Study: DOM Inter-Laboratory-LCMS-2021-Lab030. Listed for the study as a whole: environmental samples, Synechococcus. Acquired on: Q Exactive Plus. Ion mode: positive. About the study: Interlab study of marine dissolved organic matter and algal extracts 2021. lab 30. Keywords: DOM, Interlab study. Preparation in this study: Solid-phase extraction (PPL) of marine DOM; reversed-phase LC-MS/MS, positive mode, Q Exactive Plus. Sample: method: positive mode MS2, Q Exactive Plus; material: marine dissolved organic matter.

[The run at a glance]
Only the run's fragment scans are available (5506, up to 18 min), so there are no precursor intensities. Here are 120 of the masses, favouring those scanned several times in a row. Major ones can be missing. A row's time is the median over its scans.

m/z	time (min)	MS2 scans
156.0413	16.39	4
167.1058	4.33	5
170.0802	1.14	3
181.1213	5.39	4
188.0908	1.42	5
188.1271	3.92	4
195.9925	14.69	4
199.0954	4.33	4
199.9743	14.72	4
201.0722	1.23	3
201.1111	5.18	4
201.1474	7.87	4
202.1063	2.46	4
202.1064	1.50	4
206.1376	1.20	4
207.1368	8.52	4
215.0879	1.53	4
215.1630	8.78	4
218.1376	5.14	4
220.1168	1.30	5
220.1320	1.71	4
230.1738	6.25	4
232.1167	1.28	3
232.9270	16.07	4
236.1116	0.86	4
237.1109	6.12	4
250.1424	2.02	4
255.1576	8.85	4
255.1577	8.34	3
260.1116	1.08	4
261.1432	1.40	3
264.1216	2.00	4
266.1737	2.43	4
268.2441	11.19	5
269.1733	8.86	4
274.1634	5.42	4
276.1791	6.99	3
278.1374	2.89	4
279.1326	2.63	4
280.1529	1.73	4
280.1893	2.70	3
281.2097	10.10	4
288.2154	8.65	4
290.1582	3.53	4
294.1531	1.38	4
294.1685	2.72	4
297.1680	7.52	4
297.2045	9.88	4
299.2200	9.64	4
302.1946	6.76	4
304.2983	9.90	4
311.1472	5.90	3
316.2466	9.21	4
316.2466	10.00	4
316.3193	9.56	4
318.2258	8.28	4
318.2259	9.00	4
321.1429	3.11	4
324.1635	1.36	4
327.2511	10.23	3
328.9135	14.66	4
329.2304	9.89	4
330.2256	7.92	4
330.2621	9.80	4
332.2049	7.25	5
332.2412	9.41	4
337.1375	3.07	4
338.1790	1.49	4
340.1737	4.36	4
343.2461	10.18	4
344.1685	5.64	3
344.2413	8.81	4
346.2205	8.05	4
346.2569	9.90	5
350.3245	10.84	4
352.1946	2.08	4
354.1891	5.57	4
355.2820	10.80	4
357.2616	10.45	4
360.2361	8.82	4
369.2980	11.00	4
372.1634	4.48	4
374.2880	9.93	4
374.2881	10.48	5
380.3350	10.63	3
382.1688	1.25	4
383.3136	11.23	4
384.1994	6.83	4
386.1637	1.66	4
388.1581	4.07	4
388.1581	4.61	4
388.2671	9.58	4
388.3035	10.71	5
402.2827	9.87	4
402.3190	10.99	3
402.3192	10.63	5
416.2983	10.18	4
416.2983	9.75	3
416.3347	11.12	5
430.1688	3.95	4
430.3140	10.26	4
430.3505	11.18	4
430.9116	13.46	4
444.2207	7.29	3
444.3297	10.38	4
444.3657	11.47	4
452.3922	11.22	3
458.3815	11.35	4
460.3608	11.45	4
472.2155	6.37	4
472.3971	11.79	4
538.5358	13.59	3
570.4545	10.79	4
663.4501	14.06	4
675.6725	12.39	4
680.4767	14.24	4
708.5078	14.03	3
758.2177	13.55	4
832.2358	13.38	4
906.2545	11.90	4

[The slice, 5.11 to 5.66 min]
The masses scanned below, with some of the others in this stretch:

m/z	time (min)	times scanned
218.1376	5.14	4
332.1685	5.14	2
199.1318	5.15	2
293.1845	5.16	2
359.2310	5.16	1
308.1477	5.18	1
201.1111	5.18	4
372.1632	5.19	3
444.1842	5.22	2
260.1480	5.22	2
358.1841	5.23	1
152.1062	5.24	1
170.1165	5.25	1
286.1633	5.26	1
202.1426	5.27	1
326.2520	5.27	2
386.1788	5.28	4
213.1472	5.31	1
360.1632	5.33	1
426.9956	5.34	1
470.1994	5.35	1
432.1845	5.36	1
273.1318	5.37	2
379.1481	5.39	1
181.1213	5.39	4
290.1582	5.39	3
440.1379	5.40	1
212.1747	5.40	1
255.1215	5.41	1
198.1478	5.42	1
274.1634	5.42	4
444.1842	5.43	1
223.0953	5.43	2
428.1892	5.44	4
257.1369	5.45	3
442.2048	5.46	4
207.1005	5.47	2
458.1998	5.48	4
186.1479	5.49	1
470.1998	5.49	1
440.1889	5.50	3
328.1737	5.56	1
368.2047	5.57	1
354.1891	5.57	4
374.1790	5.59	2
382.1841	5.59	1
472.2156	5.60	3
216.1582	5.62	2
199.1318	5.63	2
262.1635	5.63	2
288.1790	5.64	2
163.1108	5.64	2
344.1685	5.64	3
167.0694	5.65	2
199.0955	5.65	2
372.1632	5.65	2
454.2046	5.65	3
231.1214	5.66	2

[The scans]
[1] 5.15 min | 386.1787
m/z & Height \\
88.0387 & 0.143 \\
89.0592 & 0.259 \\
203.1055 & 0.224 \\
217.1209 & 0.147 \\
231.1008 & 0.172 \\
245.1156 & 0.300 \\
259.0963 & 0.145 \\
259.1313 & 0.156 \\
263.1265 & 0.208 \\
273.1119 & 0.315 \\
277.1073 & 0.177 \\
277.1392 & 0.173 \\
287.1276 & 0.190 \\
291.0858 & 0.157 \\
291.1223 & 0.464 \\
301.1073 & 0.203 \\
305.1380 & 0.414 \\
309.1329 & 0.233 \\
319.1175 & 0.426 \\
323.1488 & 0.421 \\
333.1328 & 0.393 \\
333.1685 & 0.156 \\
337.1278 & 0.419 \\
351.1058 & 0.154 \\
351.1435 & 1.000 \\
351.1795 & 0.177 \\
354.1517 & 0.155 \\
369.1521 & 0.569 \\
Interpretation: Likely formula C18H24O8 ([M+NH4]+, ion C18H28NO8+).

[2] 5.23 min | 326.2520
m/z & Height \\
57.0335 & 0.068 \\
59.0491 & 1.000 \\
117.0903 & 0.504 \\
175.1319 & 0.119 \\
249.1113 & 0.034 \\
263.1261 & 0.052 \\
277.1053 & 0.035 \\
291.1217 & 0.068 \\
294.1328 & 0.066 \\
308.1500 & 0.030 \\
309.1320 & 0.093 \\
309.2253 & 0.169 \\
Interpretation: [M+NH4]+ of C15H32O6; probably PPG (5), CC(O)COC(C)COC(C)COC(C)COC(C)CO or a near isomer. Estimated probability 0.87. Class: Organooxygen compounds.
Annotated peaks: 309.2253 = C15H33O6+ (loss of NH3); 175.1319 = C9H19O3+; 117.0903 = C6H13O2+; 59.0491 = C3H7O+; 57.0335 = C3H5O+
Chance of each structure for C15H32O6 [M+NH4]+: PPG (5), CC(O)COC(C)COC(C)COC(C)COC(C)CO 0.42; OCCCOCCCOCCCOCCCOCCCO 0.07; CC(O)COC(C)COCC(C)OCC(C)OCC(C)O 0.05; CC(O)COCC(C)OC(C)COCC(C)OC(C)CO 0.04; something else 0.42

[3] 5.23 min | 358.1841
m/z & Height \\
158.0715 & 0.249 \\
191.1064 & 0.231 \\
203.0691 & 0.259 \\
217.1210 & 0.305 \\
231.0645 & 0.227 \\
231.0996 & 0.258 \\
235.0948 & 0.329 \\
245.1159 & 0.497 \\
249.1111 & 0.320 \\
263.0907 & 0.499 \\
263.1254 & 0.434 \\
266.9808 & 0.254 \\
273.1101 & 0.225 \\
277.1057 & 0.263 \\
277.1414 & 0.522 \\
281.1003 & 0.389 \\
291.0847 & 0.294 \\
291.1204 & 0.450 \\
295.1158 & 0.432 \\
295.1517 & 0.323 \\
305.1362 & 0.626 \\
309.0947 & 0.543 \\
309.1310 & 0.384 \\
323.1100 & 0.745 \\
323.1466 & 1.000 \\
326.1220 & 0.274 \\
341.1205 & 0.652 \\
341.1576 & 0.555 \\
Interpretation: Likely formula C17H24O7 ([M+NH4]+, ion C17H28NO7+). Estimated probability 0.96.
Annotated peaks: 341.1576 = C17H25O7+ (loss of NH3); 323.1466 = C17H23O6+ (loss of H2O + NH3); 309.1310 = C16H21O6+; 305.1362 = C17H21O5+ (loss of 2 H2O + NH3); 295.1517 = C16H23O5+ (loss of CH5NO2); 295.1158 = C15H19O6+; 291.1204 = C16H19O5+; 281.1003 = C14H17O6+; 277.1414 = C16H21O4+; 277.1057 = C15H17O5+; 273.1101 = C16H17O4+; 263.1254 = C15H19O4+; 263.0907 = C14H15O5+; 249.1111 = C14H17O4+; 245.1159 = C15H17O3+; 231.0996 = C14H15O3+; 217.1210 = C14H17O2+; 191.1064 = C12H15O2+; 158.0715 = C11H10O+•

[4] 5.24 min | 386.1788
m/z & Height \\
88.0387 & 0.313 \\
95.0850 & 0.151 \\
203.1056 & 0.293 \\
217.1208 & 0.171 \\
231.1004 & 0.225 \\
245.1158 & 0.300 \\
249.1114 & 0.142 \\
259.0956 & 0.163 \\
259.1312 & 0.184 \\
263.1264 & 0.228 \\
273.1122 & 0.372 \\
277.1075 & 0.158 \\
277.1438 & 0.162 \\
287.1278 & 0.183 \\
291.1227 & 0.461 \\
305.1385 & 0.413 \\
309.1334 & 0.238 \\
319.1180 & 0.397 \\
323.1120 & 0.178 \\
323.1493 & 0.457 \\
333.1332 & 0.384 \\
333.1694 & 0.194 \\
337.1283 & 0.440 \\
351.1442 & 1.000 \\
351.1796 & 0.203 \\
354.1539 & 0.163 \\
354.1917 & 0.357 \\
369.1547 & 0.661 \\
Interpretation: The ion is C18H28NO8+. This scan alone may not settle the call.

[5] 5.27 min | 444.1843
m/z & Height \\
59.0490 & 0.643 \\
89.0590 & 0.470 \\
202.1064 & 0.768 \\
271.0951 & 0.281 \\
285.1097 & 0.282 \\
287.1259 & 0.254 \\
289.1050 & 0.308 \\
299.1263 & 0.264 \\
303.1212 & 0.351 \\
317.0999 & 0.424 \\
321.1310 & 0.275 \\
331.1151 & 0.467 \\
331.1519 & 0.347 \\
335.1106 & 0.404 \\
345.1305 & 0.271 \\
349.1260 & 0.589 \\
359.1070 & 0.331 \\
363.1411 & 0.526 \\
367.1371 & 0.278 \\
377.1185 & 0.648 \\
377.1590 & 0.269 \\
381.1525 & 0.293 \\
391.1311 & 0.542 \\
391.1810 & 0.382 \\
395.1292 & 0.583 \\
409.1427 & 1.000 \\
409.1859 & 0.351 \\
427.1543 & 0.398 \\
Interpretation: The ion is C20H30NO10+. Estimated probability 0.99.
Annotated peaks: 391.1810 = C17H29NO9+•; 381.1525 = C19H25O8+ (loss of CH5NO2); 367.1371 = C18H23O8+ (loss of C2H7NO2); 363.1411 = C19H23O7+; 349.1260 = C18H21O7+; 345.1305 = C19H21O6+; 335.1106 = C17H19O7+; 331.1519 = C19H23O5+; 331.1151 = C18H19O6+; 321.1310 = C17H21O6+; 317.0999 = C17H17O6+; 303.1212 = C17H19O5+; 299.1263 = C18H19O4+; 287.1259 = C17H19O4+; 285.1097 = C17H17O4+; 202.1064 = C9H16NO4+; 89.0590 = C4H9O2+; 59.0490 = C3H7O+

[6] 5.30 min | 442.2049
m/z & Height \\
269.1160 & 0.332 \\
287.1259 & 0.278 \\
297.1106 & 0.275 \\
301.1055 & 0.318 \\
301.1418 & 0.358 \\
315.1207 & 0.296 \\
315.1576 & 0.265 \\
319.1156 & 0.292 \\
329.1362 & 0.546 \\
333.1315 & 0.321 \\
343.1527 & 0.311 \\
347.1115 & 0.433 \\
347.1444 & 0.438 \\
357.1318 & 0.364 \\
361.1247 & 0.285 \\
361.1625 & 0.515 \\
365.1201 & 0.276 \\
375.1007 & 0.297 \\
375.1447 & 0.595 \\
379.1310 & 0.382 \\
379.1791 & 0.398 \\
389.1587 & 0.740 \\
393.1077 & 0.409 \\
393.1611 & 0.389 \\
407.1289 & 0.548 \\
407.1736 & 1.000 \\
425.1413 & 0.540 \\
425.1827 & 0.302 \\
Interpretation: The ion is C21H32NO9+. This scan alone may not settle the call.

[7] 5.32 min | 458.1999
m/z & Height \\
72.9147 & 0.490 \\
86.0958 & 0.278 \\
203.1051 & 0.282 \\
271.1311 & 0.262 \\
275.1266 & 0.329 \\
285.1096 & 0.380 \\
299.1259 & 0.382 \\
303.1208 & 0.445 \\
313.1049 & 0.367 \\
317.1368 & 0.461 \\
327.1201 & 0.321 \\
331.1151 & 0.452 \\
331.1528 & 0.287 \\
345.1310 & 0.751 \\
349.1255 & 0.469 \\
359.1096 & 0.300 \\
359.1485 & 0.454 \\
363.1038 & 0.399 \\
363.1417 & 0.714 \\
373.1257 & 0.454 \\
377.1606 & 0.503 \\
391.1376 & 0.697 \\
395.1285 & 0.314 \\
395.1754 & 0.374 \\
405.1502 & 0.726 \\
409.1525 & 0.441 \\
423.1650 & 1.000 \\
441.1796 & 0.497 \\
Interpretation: The ion is C21H32NO10+. Estimated probability 0.99.
Annotated peaks: 391.1376 = C20H23O8+; 373.1257 = C20H21O7+; 363.1417 = C19H23O7+; 359.1096 = C19H19O7+; 349.1255 = C18H21O7+; 345.1310 = C19H21O6+; 331.1528 = C19H23O5+; 331.1151 = C18H19O6+; 327.1201 = C19H19O5+; 317.1368 = C18H21O5+; 313.1049 = C18H17O5+; 299.1259 = C18H19O4+; 275.1266 = C16H19O4+; 203.1051 = C13H15O2+

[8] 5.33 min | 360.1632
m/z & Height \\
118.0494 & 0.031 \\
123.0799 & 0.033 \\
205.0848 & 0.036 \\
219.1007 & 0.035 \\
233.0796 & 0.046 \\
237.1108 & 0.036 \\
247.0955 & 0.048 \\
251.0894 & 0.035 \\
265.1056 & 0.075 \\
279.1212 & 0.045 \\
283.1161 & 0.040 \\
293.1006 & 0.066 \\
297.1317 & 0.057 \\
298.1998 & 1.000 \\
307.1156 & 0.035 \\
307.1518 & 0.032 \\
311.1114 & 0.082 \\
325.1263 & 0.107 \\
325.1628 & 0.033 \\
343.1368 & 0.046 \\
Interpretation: Likely formula C16H22O8 ([M+NH4]+, ion C16H26NO8+). Much of the strong signal is not assigned to this ion.

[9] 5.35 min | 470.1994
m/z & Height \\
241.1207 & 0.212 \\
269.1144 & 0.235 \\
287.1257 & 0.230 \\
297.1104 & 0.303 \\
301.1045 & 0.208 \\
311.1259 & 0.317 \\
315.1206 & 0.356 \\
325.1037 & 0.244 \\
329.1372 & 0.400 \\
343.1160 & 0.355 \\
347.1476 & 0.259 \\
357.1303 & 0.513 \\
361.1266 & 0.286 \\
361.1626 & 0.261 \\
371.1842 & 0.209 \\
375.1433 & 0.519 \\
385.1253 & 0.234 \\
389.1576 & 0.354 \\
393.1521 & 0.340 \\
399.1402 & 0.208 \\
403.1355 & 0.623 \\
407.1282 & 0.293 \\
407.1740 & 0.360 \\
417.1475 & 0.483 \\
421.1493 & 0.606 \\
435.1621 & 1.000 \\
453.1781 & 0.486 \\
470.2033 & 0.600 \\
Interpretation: Neutral losses: H2O + NH3 to 435.1621. No confident formula. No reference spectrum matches.

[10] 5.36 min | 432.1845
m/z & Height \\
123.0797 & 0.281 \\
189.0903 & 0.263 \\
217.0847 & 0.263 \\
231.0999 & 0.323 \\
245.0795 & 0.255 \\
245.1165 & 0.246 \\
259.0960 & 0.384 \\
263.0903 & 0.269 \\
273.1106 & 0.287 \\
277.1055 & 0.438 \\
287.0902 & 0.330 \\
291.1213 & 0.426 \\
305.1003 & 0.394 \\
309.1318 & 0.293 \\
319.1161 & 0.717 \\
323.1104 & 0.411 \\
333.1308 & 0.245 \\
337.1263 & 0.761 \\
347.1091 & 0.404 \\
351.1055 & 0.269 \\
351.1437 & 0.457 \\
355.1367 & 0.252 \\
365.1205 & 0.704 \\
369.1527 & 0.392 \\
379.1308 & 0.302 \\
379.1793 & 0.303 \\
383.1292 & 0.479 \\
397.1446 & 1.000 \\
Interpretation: Likely formula C19H26O10 ([M+NH4]+, ion C19H30NO10+). Estimated probability 0.92.
Annotated peaks: 369.1527 = C18H25O8+ (loss of CH5NO2); 365.1205 = C18H21O8+; 355.1367 = C17H23O8+ (loss of C2H7NO2); 351.1055 = C17H19O8+; 337.1263 = C17H21O7+; 333.1308 = C18H21O6+; 323.1104 = C16H19O7+; 319.1161 = C17H19O6+; 309.1318 = C16H21O6+; 305.1003 = C16H17O6+; 291.1213 = C16H19O5+; 287.0902 = C16H15O5+; 273.1106 = C16H17O4+; 231.0999 = C14H15O3+; 217.0847 = C13H13O3+; 189.0903 = C12H13O2+; 123.0797 = C8H11O+

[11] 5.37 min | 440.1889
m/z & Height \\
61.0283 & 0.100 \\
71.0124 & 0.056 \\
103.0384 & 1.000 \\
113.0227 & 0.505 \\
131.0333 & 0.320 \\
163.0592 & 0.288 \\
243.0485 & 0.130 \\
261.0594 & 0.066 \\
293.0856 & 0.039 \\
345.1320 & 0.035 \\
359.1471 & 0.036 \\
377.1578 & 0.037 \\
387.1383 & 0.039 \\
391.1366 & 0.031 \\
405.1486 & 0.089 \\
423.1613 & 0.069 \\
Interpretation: Likely formula C21H26O9 ([M+NH4]+, ion C21H30NO9+). This scan alone may not settle the call. Estimated probability 0.86.
Annotated peaks: 261.0594 = C10H13O8+; 243.0485 = C10H11O7+; 163.0592 = C6H11O5+; 131.0333 = C5H7O4+; 113.0227 = C5H5O3+; 103.0384 = C4H7O3+; 71.0124 = C3H3O2+; 61.0283 = C2H5O2+

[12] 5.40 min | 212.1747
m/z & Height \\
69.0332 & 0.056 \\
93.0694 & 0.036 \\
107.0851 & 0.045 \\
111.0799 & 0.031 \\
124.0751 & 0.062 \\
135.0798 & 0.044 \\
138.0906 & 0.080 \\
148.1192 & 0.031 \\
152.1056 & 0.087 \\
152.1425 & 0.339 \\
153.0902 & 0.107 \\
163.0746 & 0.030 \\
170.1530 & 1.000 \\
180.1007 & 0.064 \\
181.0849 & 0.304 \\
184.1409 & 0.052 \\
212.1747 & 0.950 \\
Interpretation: Likely formula C11H21N3O ([M+H]+, ion C11H22N3O+). Estimated probability 0.71.
Annotated peaks: 212.1747 = precursor; 170.1530 = C10H20NO+ (loss of CH2N2); 152.1425 = C10H18N+ (loss of CH4N2O); 152.1056 = C9H14NO+ (loss of C2H8N2); 138.0906 = C8H12NO+ (loss of C3H10N2); 124.0751 = C7H10NO+ (loss of C4H12N2); 107.0851 = C8H11+; 69.0332 = C4H5O+

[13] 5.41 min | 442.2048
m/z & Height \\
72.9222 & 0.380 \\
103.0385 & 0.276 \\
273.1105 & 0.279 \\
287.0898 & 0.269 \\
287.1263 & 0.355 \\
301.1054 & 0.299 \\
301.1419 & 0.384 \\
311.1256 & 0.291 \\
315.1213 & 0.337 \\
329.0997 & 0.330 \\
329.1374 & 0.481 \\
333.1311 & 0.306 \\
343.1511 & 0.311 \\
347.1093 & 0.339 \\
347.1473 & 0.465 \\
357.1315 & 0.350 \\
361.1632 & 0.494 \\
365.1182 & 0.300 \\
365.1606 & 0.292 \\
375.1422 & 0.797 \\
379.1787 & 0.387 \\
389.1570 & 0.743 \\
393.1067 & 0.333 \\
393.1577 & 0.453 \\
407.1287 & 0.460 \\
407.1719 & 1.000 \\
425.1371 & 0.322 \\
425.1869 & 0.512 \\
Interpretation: Likely formula C21H28O9 ([M+NH4]+, ion C21H32NO9+). Estimated probability 0.95.
Annotated peaks: 389.1570 = C21H25O7+ (loss of 2 H2O + NH3); 375.1422 = C20H23O7+; 361.1632 = C20H25O6+; 357.1315 = C20H21O6+; 347.1473 = C19H23O6+; 343.1511 = C20H23O5+; 333.1311 = C18H21O6+; 329.1374 = C19H21O5+; 329.0997 = C18H17O6+; 315.1213 = C18H19O5+; 311.1256 = C19H19O4+; 301.1419 = C18H21O4+; 103.0385 = C4H7O3+

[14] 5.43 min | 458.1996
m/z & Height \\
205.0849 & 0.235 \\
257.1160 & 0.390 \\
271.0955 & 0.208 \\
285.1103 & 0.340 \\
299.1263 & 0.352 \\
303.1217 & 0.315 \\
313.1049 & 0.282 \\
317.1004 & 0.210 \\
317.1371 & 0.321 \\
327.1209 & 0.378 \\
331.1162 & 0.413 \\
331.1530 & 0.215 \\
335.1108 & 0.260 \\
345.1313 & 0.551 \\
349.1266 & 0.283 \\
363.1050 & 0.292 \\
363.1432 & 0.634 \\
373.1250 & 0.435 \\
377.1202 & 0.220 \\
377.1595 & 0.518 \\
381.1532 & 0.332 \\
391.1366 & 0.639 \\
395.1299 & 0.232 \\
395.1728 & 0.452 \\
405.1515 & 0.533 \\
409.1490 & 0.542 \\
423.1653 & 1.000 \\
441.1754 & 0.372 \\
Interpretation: Likely formula C21H28O10 ([M+NH4]+, ion C21H32NO10+). Estimated probability 0.92.
Annotated peaks: 405.1515 = C21H25O8+ (loss of 2 H2O + NH3); 391.1366 = C20H23O8+; 381.1532 = C19H25O8+ (loss of C2H7NO2); 377.1202 = C19H21O8+; 373.1250 = C20H21O7+; 363.1050 = C18H19O8+; 349.1266 = C18H21O7+; 345.1313 = C19H21O6+; 331.1530 = C19H23O5+; 331.1162 = C18H19O6+; 327.1209 = C19H19O5+; 317.1371 = C18H21O5+; 313.1049 = C18H17O5+; 299.1263 = C18H19O4+; 205.0849 = C12H13O3+

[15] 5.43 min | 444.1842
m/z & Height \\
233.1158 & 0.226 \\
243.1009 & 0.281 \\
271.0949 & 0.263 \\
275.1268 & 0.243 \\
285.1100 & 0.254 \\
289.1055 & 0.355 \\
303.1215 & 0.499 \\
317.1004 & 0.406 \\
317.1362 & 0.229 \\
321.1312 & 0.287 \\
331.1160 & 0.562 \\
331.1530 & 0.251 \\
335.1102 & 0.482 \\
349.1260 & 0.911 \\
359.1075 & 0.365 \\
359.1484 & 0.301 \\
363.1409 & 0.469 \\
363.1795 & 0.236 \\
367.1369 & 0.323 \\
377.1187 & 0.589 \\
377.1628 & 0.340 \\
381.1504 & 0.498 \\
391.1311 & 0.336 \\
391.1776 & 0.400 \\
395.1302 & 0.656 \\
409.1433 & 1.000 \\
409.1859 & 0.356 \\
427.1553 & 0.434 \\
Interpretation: Likely formula C20H26O10 ([M+NH4]+, ion C20H30NO10+). Estimated probability 0.97.
Annotated peaks: 367.1369 = C18H23O8+ (loss of C2H7NO2); 363.1409 = C19H23O7+; 349.1260 = C18H21O7+; 335.1102 = C17H19O7+; 331.1530 = C19H23O5+; 331.1160 = C18H19O6+; 321.1312 = C17H21O6+; 317.1362 = C18H21O5+; 317.1004 = C17H17O6+; 303.1215 = C17H19O5+; 285.1100 = C17H17O4+; 275.1268 = C16H19O4+; 243.1009 = C15H15O3+; 233.1158 = C14H17O3+

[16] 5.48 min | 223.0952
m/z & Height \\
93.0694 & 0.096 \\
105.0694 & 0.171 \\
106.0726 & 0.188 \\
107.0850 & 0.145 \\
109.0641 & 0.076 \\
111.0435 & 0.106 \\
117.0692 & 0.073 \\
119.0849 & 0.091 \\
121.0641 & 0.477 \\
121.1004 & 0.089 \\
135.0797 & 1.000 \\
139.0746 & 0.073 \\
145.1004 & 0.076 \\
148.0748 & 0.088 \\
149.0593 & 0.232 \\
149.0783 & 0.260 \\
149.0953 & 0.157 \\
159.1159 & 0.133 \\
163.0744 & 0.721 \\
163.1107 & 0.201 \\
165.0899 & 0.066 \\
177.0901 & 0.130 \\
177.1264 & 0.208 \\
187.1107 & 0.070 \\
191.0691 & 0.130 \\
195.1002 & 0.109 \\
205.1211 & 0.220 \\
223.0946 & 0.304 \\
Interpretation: The ion is C12H15O4+. Estimated probability 1.00.
Annotated peaks: 223.0946 = precursor; 195.1002 = C11H15O3+ (loss of CO); 191.0691 = C11H11O3+ (loss of CH4O); 177.0901 = C11H13O2+ (loss of CH2O2); 165.0899 = C10H13O2+ (loss of C2H2O2); 163.0744 = C10H11O2+ (loss of C2H4O2); 149.0953 = C10H13O+ (loss of C2H2O3); 149.0593 = C9H9O2+ (loss of C3H6O2); 145.1004 = C11H13+ (loss of CH2O4); 139.0746 = C8H11O2+ (loss of C4H4O2); 135.0797 = C9H11O+ (loss of C3H4O3); 121.1004 = C9H13+; 121.0641 = C8H9O+; 119.0849 = C9H11+; 117.0692 = C9H9+; 111.0435 = C6H7O2+; 109.0641 = C7H9O+; 107.0850 = C8H11+; 105.0694 = C8H9+; 93.0694 = C7H9+

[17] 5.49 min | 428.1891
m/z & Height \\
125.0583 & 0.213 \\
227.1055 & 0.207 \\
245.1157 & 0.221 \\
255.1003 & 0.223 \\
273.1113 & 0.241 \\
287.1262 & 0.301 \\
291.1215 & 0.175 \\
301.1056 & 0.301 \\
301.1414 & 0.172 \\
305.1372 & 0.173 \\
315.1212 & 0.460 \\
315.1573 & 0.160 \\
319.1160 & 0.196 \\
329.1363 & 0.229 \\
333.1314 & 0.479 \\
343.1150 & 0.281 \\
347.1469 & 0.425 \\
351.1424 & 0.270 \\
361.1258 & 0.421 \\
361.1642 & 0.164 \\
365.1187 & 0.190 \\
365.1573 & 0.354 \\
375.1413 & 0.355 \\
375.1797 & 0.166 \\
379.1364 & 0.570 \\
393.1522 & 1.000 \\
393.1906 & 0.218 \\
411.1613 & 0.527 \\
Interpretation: Likely formula C20H26O9 ([M+NH4]+, ion C20H30NO9+). Estimated probability 0.95.
Annotated peaks: 393.1522 = C20H25O8+ (loss of H2O + NH3); 379.1364 = C19H23O8+; 375.1413 = C20H23O7+ (loss of 2 H2O + NH3); 365.1573 = C19H25O7+ (loss of CH5NO2); 361.1258 = C19H21O7+; 351.1424 = C18H23O7+ (loss of C2H7NO2); 347.1469 = C19H23O6+; 343.1150 = C19H19O6+; 333.1314 = C18H21O6+; 329.1363 = C19H21O5+; 319.1160 = C17H19O6+; 315.1573 = C19H23O4+; 315.1212 = C18H19O5+; 305.1372 = C17H21O5+; 301.1414 = C18H21O4+; 301.1056 = C17H17O5+; 291.1215 = C16H19O5+; 287.1262 = C17H19O4+; 245.1157 = C15H17O3+; 227.1055 = C15H15O2+; 125.0583 = C7H9O2+

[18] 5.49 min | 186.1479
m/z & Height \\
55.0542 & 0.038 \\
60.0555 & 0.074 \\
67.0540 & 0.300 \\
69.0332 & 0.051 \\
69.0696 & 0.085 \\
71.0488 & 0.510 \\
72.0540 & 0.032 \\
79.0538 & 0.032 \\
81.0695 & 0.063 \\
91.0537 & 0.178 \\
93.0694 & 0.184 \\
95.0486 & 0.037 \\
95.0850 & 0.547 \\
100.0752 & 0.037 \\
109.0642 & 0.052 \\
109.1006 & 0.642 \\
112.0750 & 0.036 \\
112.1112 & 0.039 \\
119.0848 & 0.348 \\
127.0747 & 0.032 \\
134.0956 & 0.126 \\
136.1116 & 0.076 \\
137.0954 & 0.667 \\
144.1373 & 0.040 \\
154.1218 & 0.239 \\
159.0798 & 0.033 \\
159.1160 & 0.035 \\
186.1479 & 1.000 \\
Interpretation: The ion is C10H20NO2+. Estimated probability 1.00.
Annotated peaks: 186.1479 = precursor; 154.1218 = C9H16NO+ (loss of CH4O); 144.1373 = C8H18NO+ (loss of C2H2O); 137.0954 = C9H13O+; 136.1116 = C9H14N+; 134.0956 = C9H12N+; 127.0747 = C7H11O2+ (loss of C3H9N); 119.0848 = C9H11+; 112.1112 = C7H14N+ (loss of C3H6O2); 112.0750 = C6H10NO+ (loss of C4H10O); 109.1006 = C8H13+ (loss of C2H7NO2); 109.0642 = C7H9O+; 100.0752 = C5H10NO+ (loss of C5H10O); 95.0850 = C7H11+ (loss of C3H9NO2); 95.0486 = C6H7O+; 93.0694 = C7H9+; 91.0537 = C7H7+; 81.0695 = C6H9+; 79.0538 = C6H7+; 71.0488 = C4H7O+; 69.0696 = C5H9+; 69.0332 = C4H5O+; 67.0540 = C5H7+; 55.0542 = C4H7+

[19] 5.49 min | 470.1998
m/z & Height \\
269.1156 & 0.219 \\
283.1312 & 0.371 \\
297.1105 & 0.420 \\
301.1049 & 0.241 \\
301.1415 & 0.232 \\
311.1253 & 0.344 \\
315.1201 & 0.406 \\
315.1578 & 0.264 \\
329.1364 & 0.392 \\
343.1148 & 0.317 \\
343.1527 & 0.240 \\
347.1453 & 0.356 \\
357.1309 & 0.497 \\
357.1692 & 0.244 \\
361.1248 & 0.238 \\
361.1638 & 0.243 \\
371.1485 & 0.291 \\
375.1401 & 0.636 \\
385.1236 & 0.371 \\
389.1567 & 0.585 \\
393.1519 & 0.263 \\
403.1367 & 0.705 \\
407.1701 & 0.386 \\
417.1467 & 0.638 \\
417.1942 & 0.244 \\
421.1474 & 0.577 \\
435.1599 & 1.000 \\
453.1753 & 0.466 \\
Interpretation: Likely formula C22H28O10 ([M+NH4]+, ion C22H32NO10+).

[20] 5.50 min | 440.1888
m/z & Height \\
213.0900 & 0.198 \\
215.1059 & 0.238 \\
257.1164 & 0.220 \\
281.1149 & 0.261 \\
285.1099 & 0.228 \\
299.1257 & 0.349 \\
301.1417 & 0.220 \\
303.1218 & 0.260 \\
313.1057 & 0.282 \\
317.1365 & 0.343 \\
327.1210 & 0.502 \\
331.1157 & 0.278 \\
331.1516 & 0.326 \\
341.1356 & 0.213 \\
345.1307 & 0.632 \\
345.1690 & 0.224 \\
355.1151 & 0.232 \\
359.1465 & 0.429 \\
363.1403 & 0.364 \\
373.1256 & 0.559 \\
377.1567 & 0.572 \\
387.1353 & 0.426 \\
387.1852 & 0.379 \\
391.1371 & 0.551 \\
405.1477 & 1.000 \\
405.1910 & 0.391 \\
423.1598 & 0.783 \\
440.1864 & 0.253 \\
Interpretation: Likely formula C21H26O9 ([M+NH4]+, ion C21H30NO9+). Estimated probability 0.94.
Annotated peaks: 440.1864 = precursor; 391.1371 = C20H23O8+; 377.1567 = C20H25O7+ (loss of CH5NO2); 373.1256 = C20H21O7+; 359.1465 = C20H23O6+; 355.1151 = C20H19O6+; 345.1307 = C19H21O6+; 341.1356 = C20H21O5+; 331.1516 = C19H23O5+; 331.1157 = C18H19O6+; 327.1210 = C19H19O5+; 317.1365 = C18H21O5+; 313.1057 = C18H17O5+; 303.1218 = C17H19O5+; 301.1417 = C18H21O4+; 299.1257 = C18H19O4+; 281.1149 = C18H17O3+; 257.1164 = C16H17O3+; 215.1059 = C14H15O2+; 213.0900 = C14H13O2+

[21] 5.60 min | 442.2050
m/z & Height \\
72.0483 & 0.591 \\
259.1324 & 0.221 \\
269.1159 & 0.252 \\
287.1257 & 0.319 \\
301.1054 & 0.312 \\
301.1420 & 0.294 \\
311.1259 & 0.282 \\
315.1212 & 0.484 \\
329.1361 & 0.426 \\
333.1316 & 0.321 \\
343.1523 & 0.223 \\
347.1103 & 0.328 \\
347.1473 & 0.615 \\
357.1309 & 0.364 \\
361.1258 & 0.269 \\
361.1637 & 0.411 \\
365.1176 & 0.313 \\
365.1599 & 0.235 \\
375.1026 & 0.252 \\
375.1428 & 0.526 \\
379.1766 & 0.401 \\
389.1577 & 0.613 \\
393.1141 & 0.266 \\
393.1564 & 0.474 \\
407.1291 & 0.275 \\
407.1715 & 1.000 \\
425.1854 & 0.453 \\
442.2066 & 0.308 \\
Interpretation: Likely formula C21H28O9 ([M+NH4]+, ion C21H32NO9+). Estimated probability 0.95.
Annotated peaks: 442.2066 = precursor; 389.1577 = C21H25O7+ (loss of 2 H2O + NH3); 375.1428 = C20H23O7+; 361.1258 = C19H21O7+; 357.1309 = C20H21O6+; 347.1473 = C19H23O6+; 347.1103 = C18H19O7+; 343.1523 = C20H23O5+; 333.1316 = C18H21O6+; 329.1361 = C19H21O5+; 315.1212 = C18H19O5+; 311.1259 = C19H19O4+; 301.1420 = C18H21O4+; 259.1324 = C16H19O3+

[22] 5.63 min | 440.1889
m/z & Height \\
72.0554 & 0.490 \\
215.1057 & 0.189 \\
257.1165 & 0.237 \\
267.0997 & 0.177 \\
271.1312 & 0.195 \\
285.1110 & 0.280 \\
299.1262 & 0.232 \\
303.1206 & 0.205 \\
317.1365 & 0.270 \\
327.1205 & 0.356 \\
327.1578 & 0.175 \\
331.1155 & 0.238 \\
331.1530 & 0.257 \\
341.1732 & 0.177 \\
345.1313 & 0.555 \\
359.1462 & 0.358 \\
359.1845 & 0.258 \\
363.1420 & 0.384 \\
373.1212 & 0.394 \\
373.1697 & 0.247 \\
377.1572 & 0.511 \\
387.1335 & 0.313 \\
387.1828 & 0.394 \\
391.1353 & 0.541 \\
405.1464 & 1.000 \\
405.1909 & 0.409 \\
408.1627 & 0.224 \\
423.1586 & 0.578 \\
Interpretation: The ion is C21H30NO9+. Estimated probability 0.99.
Annotated peaks: 408.1627 = C20H26NO8+ (loss of CH4O); 377.1572 = C20H25O7+ (loss of CH5NO2); 363.1420 = C19H23O7+ (loss of C2H7NO2); 359.1462 = C20H23O6+; 345.1313 = C19H21O6+; 331.1530 = C19H23O5+; 331.1155 = C18H19O6+; 327.1578 = C20H23O4+; 327.1205 = C19H19O5+; 317.1365 = C18H21O5+; 303.1206 = C17H19O5+; 299.1262 = C18H19O4+; 271.1312 = C17H19O3+; 257.1165 = C16H17O3+; 215.1057 = C14H15O2+

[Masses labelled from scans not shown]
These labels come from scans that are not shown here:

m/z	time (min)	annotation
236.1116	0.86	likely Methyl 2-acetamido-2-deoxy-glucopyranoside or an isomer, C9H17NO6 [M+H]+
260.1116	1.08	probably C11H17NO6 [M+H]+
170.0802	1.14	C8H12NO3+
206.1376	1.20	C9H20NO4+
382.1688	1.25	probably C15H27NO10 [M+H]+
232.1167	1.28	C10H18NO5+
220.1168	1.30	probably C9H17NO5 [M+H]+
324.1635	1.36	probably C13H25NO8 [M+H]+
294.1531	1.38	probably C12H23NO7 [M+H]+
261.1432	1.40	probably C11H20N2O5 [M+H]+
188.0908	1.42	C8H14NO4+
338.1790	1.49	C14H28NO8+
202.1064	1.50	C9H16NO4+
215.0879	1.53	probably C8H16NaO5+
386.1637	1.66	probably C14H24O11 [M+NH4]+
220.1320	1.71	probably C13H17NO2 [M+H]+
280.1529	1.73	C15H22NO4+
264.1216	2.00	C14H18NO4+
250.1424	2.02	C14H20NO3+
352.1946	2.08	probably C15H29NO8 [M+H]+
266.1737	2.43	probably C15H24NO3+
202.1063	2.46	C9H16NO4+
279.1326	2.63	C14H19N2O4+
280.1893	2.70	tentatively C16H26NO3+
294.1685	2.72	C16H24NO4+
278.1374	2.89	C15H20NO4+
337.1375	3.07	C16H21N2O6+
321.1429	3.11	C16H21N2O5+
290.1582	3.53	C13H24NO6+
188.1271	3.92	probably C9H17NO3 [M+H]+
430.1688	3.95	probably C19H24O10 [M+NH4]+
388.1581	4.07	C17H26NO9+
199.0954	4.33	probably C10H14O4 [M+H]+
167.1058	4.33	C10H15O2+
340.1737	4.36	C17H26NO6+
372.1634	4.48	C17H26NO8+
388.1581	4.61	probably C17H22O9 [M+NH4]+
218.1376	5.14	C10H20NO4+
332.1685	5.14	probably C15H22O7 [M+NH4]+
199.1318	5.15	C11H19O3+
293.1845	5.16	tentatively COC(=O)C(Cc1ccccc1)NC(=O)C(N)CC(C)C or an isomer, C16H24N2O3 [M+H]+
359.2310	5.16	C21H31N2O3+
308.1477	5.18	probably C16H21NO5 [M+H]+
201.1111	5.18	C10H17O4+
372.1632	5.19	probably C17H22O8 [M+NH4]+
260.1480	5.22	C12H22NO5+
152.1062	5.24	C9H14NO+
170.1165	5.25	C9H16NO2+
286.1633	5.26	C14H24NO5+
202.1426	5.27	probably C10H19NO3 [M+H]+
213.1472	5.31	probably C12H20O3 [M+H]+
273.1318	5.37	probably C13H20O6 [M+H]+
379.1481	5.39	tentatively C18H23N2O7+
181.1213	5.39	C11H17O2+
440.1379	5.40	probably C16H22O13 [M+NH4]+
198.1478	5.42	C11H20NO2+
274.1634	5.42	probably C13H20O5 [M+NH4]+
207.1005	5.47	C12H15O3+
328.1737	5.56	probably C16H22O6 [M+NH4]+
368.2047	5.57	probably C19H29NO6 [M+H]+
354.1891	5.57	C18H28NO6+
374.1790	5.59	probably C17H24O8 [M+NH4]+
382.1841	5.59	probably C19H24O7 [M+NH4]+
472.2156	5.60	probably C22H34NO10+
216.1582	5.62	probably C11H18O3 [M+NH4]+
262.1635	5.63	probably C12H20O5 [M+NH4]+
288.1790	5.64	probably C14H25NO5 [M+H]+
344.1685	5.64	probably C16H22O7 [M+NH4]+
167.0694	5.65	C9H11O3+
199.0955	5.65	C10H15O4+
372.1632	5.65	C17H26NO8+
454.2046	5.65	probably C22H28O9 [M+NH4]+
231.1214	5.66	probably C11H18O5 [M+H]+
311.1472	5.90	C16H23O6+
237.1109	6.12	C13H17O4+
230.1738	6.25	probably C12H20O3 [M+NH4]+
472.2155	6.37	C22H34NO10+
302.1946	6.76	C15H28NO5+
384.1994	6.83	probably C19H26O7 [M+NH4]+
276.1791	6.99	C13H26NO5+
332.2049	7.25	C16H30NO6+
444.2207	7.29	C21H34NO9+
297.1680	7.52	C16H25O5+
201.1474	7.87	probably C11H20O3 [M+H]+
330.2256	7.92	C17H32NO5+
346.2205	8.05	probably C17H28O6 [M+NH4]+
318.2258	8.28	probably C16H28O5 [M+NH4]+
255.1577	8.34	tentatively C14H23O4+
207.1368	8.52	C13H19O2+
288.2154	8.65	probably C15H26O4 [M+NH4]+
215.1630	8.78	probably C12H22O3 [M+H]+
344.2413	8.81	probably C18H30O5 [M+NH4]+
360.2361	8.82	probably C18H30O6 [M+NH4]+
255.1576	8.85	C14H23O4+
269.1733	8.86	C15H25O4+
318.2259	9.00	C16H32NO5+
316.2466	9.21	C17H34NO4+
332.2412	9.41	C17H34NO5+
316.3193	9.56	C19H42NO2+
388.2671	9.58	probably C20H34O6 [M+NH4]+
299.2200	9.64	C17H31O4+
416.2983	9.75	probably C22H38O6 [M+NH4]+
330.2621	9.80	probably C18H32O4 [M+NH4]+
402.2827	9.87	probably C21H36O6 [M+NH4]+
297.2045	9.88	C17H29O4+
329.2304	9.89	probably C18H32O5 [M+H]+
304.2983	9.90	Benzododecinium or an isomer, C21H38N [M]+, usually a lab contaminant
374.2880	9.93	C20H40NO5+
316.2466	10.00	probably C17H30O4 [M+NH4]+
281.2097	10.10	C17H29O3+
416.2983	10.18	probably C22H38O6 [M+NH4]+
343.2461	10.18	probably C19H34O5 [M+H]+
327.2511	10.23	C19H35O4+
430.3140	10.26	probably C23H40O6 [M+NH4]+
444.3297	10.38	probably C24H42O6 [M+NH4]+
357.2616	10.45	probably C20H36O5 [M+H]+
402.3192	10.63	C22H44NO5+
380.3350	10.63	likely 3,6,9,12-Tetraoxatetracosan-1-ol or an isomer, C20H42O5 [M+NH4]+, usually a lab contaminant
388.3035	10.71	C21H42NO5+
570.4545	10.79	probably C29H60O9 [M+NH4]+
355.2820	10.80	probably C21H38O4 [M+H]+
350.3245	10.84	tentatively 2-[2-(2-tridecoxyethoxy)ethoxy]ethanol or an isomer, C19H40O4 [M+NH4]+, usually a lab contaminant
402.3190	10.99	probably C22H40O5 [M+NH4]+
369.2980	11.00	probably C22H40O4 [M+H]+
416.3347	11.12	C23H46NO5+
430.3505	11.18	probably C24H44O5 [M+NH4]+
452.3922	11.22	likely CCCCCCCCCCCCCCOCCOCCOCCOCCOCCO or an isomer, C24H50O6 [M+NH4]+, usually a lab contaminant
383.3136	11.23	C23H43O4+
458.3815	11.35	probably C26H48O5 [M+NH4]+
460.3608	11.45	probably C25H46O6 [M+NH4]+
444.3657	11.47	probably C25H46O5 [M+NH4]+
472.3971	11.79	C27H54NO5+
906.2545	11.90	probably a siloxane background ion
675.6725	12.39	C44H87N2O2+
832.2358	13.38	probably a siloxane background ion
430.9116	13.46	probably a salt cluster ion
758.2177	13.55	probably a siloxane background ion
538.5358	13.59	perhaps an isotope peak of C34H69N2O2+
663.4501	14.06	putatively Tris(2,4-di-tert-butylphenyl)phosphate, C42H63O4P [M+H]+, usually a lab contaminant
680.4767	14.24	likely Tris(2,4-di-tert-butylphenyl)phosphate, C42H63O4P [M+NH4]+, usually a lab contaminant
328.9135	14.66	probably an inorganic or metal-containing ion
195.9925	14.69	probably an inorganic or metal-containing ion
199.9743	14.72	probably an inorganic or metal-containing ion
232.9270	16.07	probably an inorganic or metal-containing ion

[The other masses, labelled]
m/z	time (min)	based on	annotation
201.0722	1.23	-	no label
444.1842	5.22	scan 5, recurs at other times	C20H30NO10+ (perhaps background, or a peak's tail)
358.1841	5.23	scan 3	probably C17H24O7 [M+NH4]+
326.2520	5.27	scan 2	likely PPG (5) or an isomer, C15H32O6 [M+NH4]+, usually a lab contaminant
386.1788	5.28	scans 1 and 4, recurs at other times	probably C18H24O8 [M+NH4]+ (perhaps background, or a peak's tail)
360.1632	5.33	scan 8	probably C16H22O8 [M+NH4]+ (the spectrum may be mixed)
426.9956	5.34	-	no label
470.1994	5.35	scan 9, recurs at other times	no label (perhaps background, or a peak's tail)
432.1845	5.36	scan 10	probably C19H26O10 [M+NH4]+
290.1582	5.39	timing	probably [M+NH4]+ of the molecule that gives 273.1318 (C13H20O6)
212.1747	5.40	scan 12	probably C11H21N3O [M+H]+
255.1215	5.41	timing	probably [M+H-H2O]+ of the molecule that gives 273.1318 (C13H20O6)
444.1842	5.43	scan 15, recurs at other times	probably C20H26O10 [M+NH4]+ (perhaps background, or a peak's tail)
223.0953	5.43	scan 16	C12H15O4+
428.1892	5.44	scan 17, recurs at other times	probably C20H26O9 [M+NH4]+ (perhaps background, or a peak's tail)
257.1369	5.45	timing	probably [M+H]+ of the molecule that gives 274.1634 (C13H20O5)
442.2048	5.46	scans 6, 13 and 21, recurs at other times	probably C21H28O9 [M+NH4]+ (perhaps background, or a peak's tail)
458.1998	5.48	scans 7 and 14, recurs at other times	probably C21H28O10 [M+NH4]+ (perhaps background, or a peak's tail)
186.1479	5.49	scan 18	C10H20NO2+
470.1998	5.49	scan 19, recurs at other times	probably C22H28O10 [M+NH4]+ (perhaps background, or a peak's tail)
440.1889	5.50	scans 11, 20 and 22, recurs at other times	probably C21H26O9 [M+NH4]+ (perhaps background, or a peak's tail)
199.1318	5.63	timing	probably [M+H]+ of the molecule that gives 216.1582 (C11H18O3)
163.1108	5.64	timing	probably [M+H-2H2O]+ of the molecule that gives 216.1582 (C11H18O3)
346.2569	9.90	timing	probably [M+NH4]+ of the molecule that gives 329.2304 (C18H32O5)
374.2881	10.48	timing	probably [M+NH4]+ of the molecule that gives 357.2616 (C20H36O5)
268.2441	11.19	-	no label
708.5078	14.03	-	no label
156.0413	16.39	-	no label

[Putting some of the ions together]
- At 5.37 min, 3 masses probably come from one molecule, C13H20O6: 273.1318 [M+H]+, 290.1582 [M+NH4]+ and 255.1215 [M+H-H2O]+.
- At 5.42 min, 2 masses probably come from one molecule, C13H20O5: 274.1634 [M+NH4]+ and 257.1369 [M+H]+.
- At 5.62 min, 3 masses probably come from one molecule, C11H18O3: 216.1582 [M+NH4]+, 199.1318 [M+H]+ and 163.1108 [M+H-2H2O]+.
- At 9.89 min, 2 masses probably come from one molecule, C18H32O5: 329.2304 [M+H]+ and 346.2569 [M+NH4]+.
- At 10.45 min, 2 masses probably come from one molecule, C20H36O5: 357.2616 [M+H]+ and 374.2881 [M+NH4]+.